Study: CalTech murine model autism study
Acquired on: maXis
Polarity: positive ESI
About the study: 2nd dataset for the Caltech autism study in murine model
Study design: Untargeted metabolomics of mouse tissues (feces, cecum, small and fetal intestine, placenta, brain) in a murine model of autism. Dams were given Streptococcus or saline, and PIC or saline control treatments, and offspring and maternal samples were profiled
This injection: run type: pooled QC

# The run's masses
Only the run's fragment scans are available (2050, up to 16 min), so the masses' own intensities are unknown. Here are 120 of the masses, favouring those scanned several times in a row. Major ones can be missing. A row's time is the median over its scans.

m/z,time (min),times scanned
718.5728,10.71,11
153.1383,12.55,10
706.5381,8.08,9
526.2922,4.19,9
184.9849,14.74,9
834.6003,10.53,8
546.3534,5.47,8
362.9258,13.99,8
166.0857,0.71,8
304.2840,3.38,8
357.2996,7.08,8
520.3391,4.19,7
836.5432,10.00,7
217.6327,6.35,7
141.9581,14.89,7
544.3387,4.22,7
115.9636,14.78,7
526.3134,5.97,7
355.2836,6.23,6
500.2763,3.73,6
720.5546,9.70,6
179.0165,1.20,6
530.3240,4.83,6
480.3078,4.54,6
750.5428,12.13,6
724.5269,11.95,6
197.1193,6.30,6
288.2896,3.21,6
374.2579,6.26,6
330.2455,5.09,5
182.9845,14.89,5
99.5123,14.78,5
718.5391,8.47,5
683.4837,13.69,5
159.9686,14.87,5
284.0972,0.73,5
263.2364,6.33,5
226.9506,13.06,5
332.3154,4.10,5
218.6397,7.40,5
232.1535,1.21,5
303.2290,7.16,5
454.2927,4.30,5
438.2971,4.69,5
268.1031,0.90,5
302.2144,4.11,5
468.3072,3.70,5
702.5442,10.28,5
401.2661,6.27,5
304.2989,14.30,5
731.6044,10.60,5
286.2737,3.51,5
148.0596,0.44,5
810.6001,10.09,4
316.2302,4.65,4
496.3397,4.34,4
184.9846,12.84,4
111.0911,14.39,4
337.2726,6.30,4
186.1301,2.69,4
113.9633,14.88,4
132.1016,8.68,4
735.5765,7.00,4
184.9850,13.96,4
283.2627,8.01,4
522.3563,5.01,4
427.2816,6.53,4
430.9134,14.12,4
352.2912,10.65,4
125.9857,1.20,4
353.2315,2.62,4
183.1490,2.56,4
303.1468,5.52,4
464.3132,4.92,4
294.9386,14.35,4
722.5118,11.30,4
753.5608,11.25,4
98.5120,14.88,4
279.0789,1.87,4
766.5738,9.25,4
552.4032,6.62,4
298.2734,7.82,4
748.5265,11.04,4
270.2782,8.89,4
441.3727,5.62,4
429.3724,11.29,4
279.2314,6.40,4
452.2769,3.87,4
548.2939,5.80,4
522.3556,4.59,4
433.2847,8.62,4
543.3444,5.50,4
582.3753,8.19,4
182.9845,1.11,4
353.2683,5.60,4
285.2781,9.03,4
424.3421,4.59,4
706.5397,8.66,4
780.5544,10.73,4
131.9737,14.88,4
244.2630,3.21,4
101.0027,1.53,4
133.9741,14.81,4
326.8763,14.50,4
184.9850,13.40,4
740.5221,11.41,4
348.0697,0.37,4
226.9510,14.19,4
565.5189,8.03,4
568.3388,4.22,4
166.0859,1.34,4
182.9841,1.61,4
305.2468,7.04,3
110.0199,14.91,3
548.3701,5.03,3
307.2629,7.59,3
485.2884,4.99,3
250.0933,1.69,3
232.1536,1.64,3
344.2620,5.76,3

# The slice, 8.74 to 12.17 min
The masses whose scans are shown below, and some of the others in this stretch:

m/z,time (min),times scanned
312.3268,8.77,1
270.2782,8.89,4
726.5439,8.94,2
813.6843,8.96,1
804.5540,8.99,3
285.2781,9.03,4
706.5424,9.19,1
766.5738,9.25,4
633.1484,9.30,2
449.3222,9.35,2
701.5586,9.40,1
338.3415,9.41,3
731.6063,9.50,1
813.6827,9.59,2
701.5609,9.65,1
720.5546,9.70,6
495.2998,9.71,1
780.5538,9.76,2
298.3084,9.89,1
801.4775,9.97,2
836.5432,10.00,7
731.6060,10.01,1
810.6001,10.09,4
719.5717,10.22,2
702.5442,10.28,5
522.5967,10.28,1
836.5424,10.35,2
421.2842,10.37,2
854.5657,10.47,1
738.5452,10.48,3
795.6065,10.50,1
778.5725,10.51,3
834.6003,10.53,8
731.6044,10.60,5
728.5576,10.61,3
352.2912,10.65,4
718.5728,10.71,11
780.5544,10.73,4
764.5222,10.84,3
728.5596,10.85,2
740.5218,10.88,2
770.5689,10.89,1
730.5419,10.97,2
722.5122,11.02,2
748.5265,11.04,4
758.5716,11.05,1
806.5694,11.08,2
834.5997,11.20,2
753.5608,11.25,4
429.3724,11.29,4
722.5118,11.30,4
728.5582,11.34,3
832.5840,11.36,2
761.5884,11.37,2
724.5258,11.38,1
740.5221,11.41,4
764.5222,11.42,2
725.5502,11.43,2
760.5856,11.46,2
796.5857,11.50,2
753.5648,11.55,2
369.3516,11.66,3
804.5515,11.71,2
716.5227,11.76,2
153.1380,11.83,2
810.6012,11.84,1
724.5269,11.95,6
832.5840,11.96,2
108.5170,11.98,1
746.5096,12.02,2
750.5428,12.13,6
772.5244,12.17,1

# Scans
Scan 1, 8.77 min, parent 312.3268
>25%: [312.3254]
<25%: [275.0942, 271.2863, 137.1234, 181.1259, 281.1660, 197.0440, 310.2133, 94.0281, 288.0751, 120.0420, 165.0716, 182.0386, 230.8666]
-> Best ion formula, uncertain: C20H42NO+. A better scan would help confirm this.

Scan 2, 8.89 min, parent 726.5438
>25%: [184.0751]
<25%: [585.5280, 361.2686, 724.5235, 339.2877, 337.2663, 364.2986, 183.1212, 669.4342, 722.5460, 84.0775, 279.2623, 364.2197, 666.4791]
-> Best ion formula, uncertain: C41H77NO7P+. Estimated probability 0.74.
Fragment ions: 364.2986 C26H38N+; 339.2877 C21H39O3+; 184.0751 C12H10NO+

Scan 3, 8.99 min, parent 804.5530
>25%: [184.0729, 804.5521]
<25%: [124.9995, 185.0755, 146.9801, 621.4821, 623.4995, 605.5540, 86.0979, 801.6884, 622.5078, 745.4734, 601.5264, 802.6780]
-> Probably PC 38:7, C46H78NO8P, as [M+H]+. A better scan would help confirm this. Estimated probability 0.88.
Fragment ions: 804.5521 C46H79NO8P+ (precursor); 623.4995 C34H72O7P+ (C12H7NO lost); 621.4821 C34H70O7P+ (C12H9NO lost); 184.0729 C5H15NO4P+; 124.9995 C2H6O4P+

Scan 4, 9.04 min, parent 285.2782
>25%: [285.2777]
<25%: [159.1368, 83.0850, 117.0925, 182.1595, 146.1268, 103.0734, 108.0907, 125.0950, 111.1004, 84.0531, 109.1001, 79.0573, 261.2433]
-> Tentatively the lipid FA 17:0 methyl ester (C18H36O2, [M+H]+).

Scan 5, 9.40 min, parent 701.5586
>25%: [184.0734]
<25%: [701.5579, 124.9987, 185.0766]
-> C39H78N2O6P+; most likely C39H77N2O6P as [M+H]+. No structure assigned. Estimated probability 0.99.
Fragment ions: 701.5579 C39H78N2O6P+ (precursor); 184.0734 C5H15NO4P+

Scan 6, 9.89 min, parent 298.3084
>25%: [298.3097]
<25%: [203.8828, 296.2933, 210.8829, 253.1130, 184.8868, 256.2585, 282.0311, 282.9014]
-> Best ion formula, uncertain: C19H40NO+. A better scan would help confirm this.

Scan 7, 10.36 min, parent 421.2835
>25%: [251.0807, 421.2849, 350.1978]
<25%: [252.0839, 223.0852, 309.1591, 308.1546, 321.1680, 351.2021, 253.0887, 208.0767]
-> C27H37N2O2+; most likely C27H36N2O2 as [M+H]+. No structure assigned. Estimated probability 0.98.
Fragment ions: 421.2849 C27H37N2O2+ (precursor); 350.1978 C22H26N2O2+•; 309.1591 C19H21N2O2+ (C8H16 lost); 251.0807 C15H11N2O2+ (C12H26 lost); 223.0852 C14H11N2O+ (C13H26O lost)
Candidates for C27H36N2O2 [M+H]+, with the chance of each: CCCCCCCCNc1ccc(NCCCCC)c2c1C(=O)c1ccccc1C2=O (in silico), p=0.12; 1-(2-ethylhexylamino)-4-(pentylamino)anthracene-9,10-dione, CCCCCNc1ccc(NCC(CC)CCCC)c2c1C(=O)c1ccccc1C2=O, p=0.09; other, p=0.79

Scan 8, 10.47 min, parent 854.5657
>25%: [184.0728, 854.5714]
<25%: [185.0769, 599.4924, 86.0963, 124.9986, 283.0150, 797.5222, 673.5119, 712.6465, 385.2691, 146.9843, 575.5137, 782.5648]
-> Best ion formula, uncertain: C50H81NO8P+. Estimated probability 0.74.
Fragment ions: 854.5714 C50H81NO8P+ (precursor); 184.0728 C5H15NO4P+; 86.0963 C5H12N+

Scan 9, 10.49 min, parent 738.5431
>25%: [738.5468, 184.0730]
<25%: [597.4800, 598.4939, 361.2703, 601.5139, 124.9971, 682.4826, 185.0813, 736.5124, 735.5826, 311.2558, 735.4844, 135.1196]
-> Lipid: PC O-34:5 (C42H76NO7P, [M+H]+). Sum composition; the individual chains are not resolved.
Fragment ions: 738.5468 C42H77NO7P+ (precursor); 598.4939 C35H69NO4P+ (C7H8O3 lost); 185.0813 C9H13O4+; 184.0730 C5H15NO4P+

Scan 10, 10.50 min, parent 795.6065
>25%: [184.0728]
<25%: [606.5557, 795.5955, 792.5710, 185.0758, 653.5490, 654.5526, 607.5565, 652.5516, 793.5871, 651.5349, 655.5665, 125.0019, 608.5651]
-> Probably PC O-38:5, C46H84NO7P, as [M+H]+. The selected precursor is its M+1 isotope peak. Estimated probability 0.77.

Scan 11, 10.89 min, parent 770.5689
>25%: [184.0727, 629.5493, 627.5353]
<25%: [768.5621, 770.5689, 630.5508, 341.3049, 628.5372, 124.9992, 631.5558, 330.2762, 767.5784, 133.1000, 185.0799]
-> Ion formula C43H81NO8P+; adduct and structure open. Estimated probability 1.00.
Fragment ions: 770.5689 C43H81NO8P+ (precursor); 629.5493 C41H73O4+ (C2H8NO4P lost); 627.5353 C41H71O4+; 341.3049 C21H41O3+; 184.0727 C5H15NO4P+; 124.9992 C2H6O4P+

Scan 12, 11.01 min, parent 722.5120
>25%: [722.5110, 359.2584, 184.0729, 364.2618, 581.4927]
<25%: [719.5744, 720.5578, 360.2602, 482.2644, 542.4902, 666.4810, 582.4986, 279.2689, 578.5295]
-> Ion formula C41H73NO7P+; adduct and structure open. Estimated probability 1.00. Class: Glycerophospholipids.
Fragment ions: 722.5110 C41H73NO7P+ (precursor); 581.4927 C39H65O3+ (C2H8NO4P lost); 578.5295 C40H68NO+ (CH5O6P lost); 482.2644 C25H41NO6P+; 359.2584 C23H35O3+; 184.0729 C5H15NO4P+

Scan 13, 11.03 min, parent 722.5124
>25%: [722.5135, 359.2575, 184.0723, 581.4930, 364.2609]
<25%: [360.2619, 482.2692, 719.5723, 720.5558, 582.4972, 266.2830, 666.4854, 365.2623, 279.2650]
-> Ion formula C41H73NO7P+; adduct and structure open. Estimated probability 1.00. Class: Glycerophospholipids.
Fragment ions: 722.5135 C41H73NO7P+ (precursor); 666.4854 C38H69NO6P+ (C3H4O lost); 581.4930 C39H65O3+ (C2H8NO4P lost); 364.2609 C18H39NO4P+; 359.2575 C23H35O3+; 266.2830 C18H36N+; 184.0723 C5H15NO4P+

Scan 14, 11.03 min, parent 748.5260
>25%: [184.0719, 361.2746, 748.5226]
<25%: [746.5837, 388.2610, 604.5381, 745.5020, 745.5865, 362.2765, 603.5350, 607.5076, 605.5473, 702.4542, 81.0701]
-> Best ion formula, uncertain: C43H75NO7P+. Estimated probability 0.86. Class: Glycerophospholipids.
Fragment ions: 748.5226 C43H75NO7P+ (precursor); 607.5076 C41H67O3+ (C2H8NO4P lost); 605.5473 C39H73O4+ (C4H2NO3P lost); 603.5350 C39H71O4+ (C4H4NO3P lost); 388.2610 C20H39NO4P+; 81.0701 C6H9+

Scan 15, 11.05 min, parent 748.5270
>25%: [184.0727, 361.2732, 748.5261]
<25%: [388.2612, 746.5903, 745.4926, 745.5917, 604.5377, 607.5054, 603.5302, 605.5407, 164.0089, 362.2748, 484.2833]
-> Ion formula C43H75NO7P+; adduct and structure open. Estimated probability 1.00.
Fragment ions: 748.5261 C43H75NO7P+ (precursor); 361.2732 C23H37O3+; 184.0727 C5H15NO4P+

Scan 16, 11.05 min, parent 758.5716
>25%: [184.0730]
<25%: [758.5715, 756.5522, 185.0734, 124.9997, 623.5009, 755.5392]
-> Level 3: PC 34:2 | C42H80NO8P | [M+H]+.
Fragment ions: 758.5715 C42H81NO8P+ (precursor); 184.0730 C5H15NO4P+; 124.9997 C2H6O4P+

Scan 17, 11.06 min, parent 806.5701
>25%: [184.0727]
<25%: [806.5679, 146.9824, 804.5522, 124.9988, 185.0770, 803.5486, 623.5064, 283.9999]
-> C46H81NO8P+; most likely C46H80NO8P as [M+H]+. No structure assigned. Estimated probability 0.93. Class: Glycerophospholipids.
Fragment ions: 806.5679 C46H81NO8P+ (precursor); 184.0727 C5H15NO4P+

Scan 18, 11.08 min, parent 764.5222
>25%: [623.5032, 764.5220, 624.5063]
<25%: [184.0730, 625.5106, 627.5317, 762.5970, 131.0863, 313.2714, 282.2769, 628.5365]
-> Ion formula C43H75NO8P+; adduct and structure open. Estimated probability 0.99.
Fragment ions: 764.5220 C43H75NO8P+ (precursor); 627.5317 C41H71O4+ (C2H4NO4P lost); 623.5032 C41H67O4+ (C2H8NO4P lost); 184.0730 C5H15NO4P+

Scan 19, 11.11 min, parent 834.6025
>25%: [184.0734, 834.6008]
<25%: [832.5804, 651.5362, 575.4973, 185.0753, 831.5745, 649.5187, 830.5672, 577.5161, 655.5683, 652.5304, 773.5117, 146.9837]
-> [M+H]+ of PC 40:6, C48H84NO8P. Estimated probability 0.93.
Fragment ions: 834.6008 C48H85NO8P+ (precursor); 649.5187 C43H69O4+; 184.0734 C5H15NO4P+

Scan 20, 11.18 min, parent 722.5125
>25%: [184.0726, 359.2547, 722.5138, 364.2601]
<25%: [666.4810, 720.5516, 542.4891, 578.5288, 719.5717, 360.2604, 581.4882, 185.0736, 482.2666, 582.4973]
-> Ion formula C41H73NO7P+; adduct and structure open. Estimated probability 0.99.
Fragment ions: 722.5138 C41H73NO7P+ (precursor); 578.5288 C40H68NO+ (CH5O6P lost); 482.2666 C25H41NO6P+; 364.2601 C18H39NO4P+; 184.0726 C5H15NO4P+

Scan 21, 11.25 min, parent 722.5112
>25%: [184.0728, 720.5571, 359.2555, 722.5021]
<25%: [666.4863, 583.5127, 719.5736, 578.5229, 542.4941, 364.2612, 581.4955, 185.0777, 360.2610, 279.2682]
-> Ion formula C41H73NO7P+; adduct and structure open. Estimated probability 0.99. Class: Glycerophospholipids.
Fragment ions: 722.5021 C41H73NO7P+ (precursor); 666.4863 C38H69NO6P+ (C3H4O lost); 542.4941 C36H64NO2+ (C5H9O5P lost); 364.2612 C18H39NO4P+; 279.2682 C19H35O+; 184.0728 C5H15NO4P+

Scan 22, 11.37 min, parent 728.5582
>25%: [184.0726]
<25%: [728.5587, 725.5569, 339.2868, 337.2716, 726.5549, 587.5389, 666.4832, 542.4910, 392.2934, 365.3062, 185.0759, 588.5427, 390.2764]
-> Ion formula C41H79NO7P+; adduct and structure open. Estimated probability 0.94. Class: Glycerophospholipids.
Fragment ions: 728.5587 C41H79NO7P+ (precursor); 666.4832 C38H69NO6P+; 587.5389 C39H71O3+ (C2H8NO4P lost); 542.4910 C36H64NO2+; 392.2934 C27H38NO+; 184.0726 C5H15NO4P+

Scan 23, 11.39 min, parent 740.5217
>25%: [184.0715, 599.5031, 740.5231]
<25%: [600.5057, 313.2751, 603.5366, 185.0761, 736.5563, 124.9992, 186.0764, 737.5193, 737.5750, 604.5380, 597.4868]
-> Ion formula C41H75NO8P+; adduct and structure open. A better scan would help confirm this.

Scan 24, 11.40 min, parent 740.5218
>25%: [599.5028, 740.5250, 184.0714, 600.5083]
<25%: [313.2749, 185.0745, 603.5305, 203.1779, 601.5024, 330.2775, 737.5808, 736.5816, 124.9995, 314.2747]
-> Ion formula C41H75NO8P+; adduct and structure open. Estimated probability 1.00.
Fragment ions: 740.5250 C41H75NO8P+ (precursor); 599.5028 C39H67O4+ (C2H8NO4P lost); 330.2775 C22H36NO+; 313.2749 C22H35N+•; 124.9995 C2H6O4P+

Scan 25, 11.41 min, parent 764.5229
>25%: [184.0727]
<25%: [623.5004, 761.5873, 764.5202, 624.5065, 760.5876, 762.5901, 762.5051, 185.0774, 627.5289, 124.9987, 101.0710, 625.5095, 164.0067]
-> Ion formula C43H75NO8P+; adduct and structure open. Estimated probability 0.99.
Fragment ions: 764.5202 C43H75NO8P+ (precursor); 184.0727 C5H15NO4P+; 124.9987 C2H6O4P+

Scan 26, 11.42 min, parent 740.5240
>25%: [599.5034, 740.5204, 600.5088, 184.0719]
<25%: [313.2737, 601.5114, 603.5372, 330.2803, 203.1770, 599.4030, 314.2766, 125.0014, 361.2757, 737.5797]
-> Ion formula C41H75NO8P+; adduct and structure open. Estimated probability 1.00.
Fragment ions: 740.5204 C41H75NO8P+ (precursor); 599.5034 C39H67O4+ (C2H8NO4P lost); 313.2737 C19H37O3+

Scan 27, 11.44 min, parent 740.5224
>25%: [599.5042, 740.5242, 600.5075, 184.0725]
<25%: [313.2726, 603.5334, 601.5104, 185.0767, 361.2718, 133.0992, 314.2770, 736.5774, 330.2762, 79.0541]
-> Ion formula C41H75NO8P+; adduct and structure open. Estimated probability 1.00. Class: Glycerophospholipids.
Fragment ions: 740.5242 C41H75NO8P+ (precursor); 603.5334 C39H71O4+ (C2H4NO4P lost); 599.5042 C39H67O4+ (C2H8NO4P lost); 313.2726 C19H37O3+; 184.0725 C5H15NO4P+

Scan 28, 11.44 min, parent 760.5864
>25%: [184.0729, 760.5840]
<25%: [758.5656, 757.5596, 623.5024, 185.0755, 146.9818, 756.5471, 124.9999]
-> C42H83NO8P+; most likely C42H82NO8P as [M+H]+. No structure assigned. Estimated probability 0.94. Class: Glycerophospholipids.
Fragment ions: 760.5840 C42H83NO8P+ (precursor); 623.5024 C41H67O4+; 184.0729 C5H15NO4P+

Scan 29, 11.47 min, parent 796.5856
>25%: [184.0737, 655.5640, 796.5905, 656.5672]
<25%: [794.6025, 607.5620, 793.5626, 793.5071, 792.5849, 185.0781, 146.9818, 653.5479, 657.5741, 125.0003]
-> Ion formula C45H83NO8P+; adduct and structure open. Estimated probability 0.96.
Fragment ions: 796.5905 C45H83NO8P+ (precursor); 655.5640 C43H75O4+ (C2H8NO4P lost); 184.0737 C5H15NO4P+; 125.0003 C2H6O4P+

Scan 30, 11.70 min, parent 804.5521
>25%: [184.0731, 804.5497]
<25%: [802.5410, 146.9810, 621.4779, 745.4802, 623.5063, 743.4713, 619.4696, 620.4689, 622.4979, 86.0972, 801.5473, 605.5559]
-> [M+H]+ of PC 38:7, C46H78NO8P. Estimated probability 0.92.
Fragment ions: 804.5497 C46H79NO8P+ (precursor); 745.4802 C43H70O8P+ (C3H9N lost); 184.0731 C5H15NO4P+

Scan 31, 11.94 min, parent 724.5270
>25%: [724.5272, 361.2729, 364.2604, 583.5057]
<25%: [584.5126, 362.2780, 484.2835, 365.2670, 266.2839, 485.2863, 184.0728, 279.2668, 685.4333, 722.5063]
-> Ion formula C41H75NO7P+; adduct and structure open. Estimated probability 0.99. Class: Glycerophospholipids.
Fragment ions: 724.5272 C41H75NO7P+ (precursor); 583.5057 C39H67O3+ (C2H8NO4P lost); 365.2670 C22H37O4+; 364.2604 C18H39NO4P+; 361.2729 C23H37O3+; 279.2668 C19H35O+; 266.2839 C18H36N+; 184.0728 C5H15NO4P+

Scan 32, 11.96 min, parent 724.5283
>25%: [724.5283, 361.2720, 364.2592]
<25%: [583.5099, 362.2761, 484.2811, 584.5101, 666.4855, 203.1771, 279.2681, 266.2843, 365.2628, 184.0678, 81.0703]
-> Ion formula C41H75NO7P+; adduct and structure open. Estimated probability 1.00. Class: Glycerophospholipids.
Fragment ions: 724.5283 C41H75NO7P+ (precursor); 666.4855 C38H69NO6P+ (C3H6O lost); 484.2811 C25H43NO6P+; 364.2592 C18H39NO4P+; 361.2720 C23H37O3+; 279.2681 C19H35O+; 266.2843 C18H36N+; 81.0703 C6H9+

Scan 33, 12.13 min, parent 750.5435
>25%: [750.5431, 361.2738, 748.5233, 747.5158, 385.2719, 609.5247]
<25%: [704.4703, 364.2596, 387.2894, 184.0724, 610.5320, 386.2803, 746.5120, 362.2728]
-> Ion formula C43H77NO7P+; adduct and structure open. Estimated probability 0.98.
Fragment ions: 750.5431 C43H77NO7P+ (precursor); 610.5320 C37H73NO3P+ (C6H4O4 lost); 609.5247 C41H69O3+ (C2H8NO4P lost); 387.2894 C25H39O3+; 386.2803 C21H41NO3P+; 364.2596 C18H39NO4P+; 361.2738 C23H37O3+; 184.0724 C5H15NO4P+

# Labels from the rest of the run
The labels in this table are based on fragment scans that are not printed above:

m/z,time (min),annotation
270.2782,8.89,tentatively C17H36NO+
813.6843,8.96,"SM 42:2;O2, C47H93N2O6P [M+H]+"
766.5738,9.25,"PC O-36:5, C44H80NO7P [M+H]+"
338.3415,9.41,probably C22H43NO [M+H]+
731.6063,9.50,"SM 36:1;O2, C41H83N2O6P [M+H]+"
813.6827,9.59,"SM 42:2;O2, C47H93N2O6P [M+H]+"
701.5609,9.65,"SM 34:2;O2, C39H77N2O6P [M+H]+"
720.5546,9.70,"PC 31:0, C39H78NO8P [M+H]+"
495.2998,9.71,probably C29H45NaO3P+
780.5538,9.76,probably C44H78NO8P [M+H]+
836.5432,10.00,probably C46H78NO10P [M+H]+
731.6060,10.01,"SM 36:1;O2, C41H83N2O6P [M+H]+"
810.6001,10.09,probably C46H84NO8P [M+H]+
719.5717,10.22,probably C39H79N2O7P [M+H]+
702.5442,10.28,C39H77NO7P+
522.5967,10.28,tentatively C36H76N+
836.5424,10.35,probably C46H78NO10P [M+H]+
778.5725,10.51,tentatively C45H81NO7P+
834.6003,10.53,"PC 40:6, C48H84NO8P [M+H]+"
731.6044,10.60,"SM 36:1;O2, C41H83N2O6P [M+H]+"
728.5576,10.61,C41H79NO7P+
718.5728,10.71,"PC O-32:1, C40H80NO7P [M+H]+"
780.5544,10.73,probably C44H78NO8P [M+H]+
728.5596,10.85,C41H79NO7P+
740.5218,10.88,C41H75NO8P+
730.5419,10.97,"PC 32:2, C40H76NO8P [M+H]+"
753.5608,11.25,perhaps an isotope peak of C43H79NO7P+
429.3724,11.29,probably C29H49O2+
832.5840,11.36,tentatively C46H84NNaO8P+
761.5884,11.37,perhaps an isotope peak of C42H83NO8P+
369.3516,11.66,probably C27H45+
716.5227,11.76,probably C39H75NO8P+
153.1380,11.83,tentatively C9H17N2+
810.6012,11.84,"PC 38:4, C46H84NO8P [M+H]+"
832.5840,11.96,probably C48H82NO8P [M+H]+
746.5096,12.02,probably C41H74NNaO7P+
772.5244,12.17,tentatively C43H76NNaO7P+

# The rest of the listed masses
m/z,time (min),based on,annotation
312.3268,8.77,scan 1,tentatively C20H42NO+
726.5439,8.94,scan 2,tentatively C41H77NO7P+
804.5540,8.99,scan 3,"likely PC 38:7, C46H78NO8P [M+H]+"
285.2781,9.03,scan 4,"tentatively FA 17:0 methyl ester, C18H36O2 [M+H]+"
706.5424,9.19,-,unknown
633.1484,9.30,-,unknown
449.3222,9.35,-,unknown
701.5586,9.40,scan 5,probably C39H77N2O6P [M+H]+
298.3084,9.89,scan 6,tentatively C19H40NO+
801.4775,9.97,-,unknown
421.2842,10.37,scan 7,probably C27H36N2O2 [M+H]+
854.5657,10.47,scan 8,tentatively C50H81NO8P+
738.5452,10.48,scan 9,"PC O-34:5, C42H76NO7P [M+H]+"
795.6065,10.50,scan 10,perhaps an isotope peak of C46H85NO7P+
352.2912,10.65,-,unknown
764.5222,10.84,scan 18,C43H75NO8P+
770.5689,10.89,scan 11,C43H81NO8P+
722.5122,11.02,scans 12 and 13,C41H73NO7P+
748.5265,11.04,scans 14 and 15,tentatively C43H75NO7P+
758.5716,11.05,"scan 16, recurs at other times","PC 34:2, C42H80NO8P [M+H]+ (perhaps background, or a peak's tail)"
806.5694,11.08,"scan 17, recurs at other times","probably C46H80NO8P [M+H]+ (perhaps background, or a peak's tail)"
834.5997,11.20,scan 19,"PC 40:6, C48H84NO8P [M+H]+"
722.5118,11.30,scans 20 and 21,C41H73NO7P+
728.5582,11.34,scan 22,C41H79NO7P+
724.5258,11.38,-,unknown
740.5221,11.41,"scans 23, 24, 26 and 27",probably C41H75NO8P+
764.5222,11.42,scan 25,C43H75NO8P+
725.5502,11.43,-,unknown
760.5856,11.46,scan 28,probably C42H82NO8P [M+H]+
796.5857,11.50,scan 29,C45H83NO8P+
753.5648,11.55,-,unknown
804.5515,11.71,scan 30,"PC 38:7, C46H78NO8P [M+H]+"
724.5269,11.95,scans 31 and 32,C41H75NO7P+
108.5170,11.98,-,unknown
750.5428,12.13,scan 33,C43H77NO7P+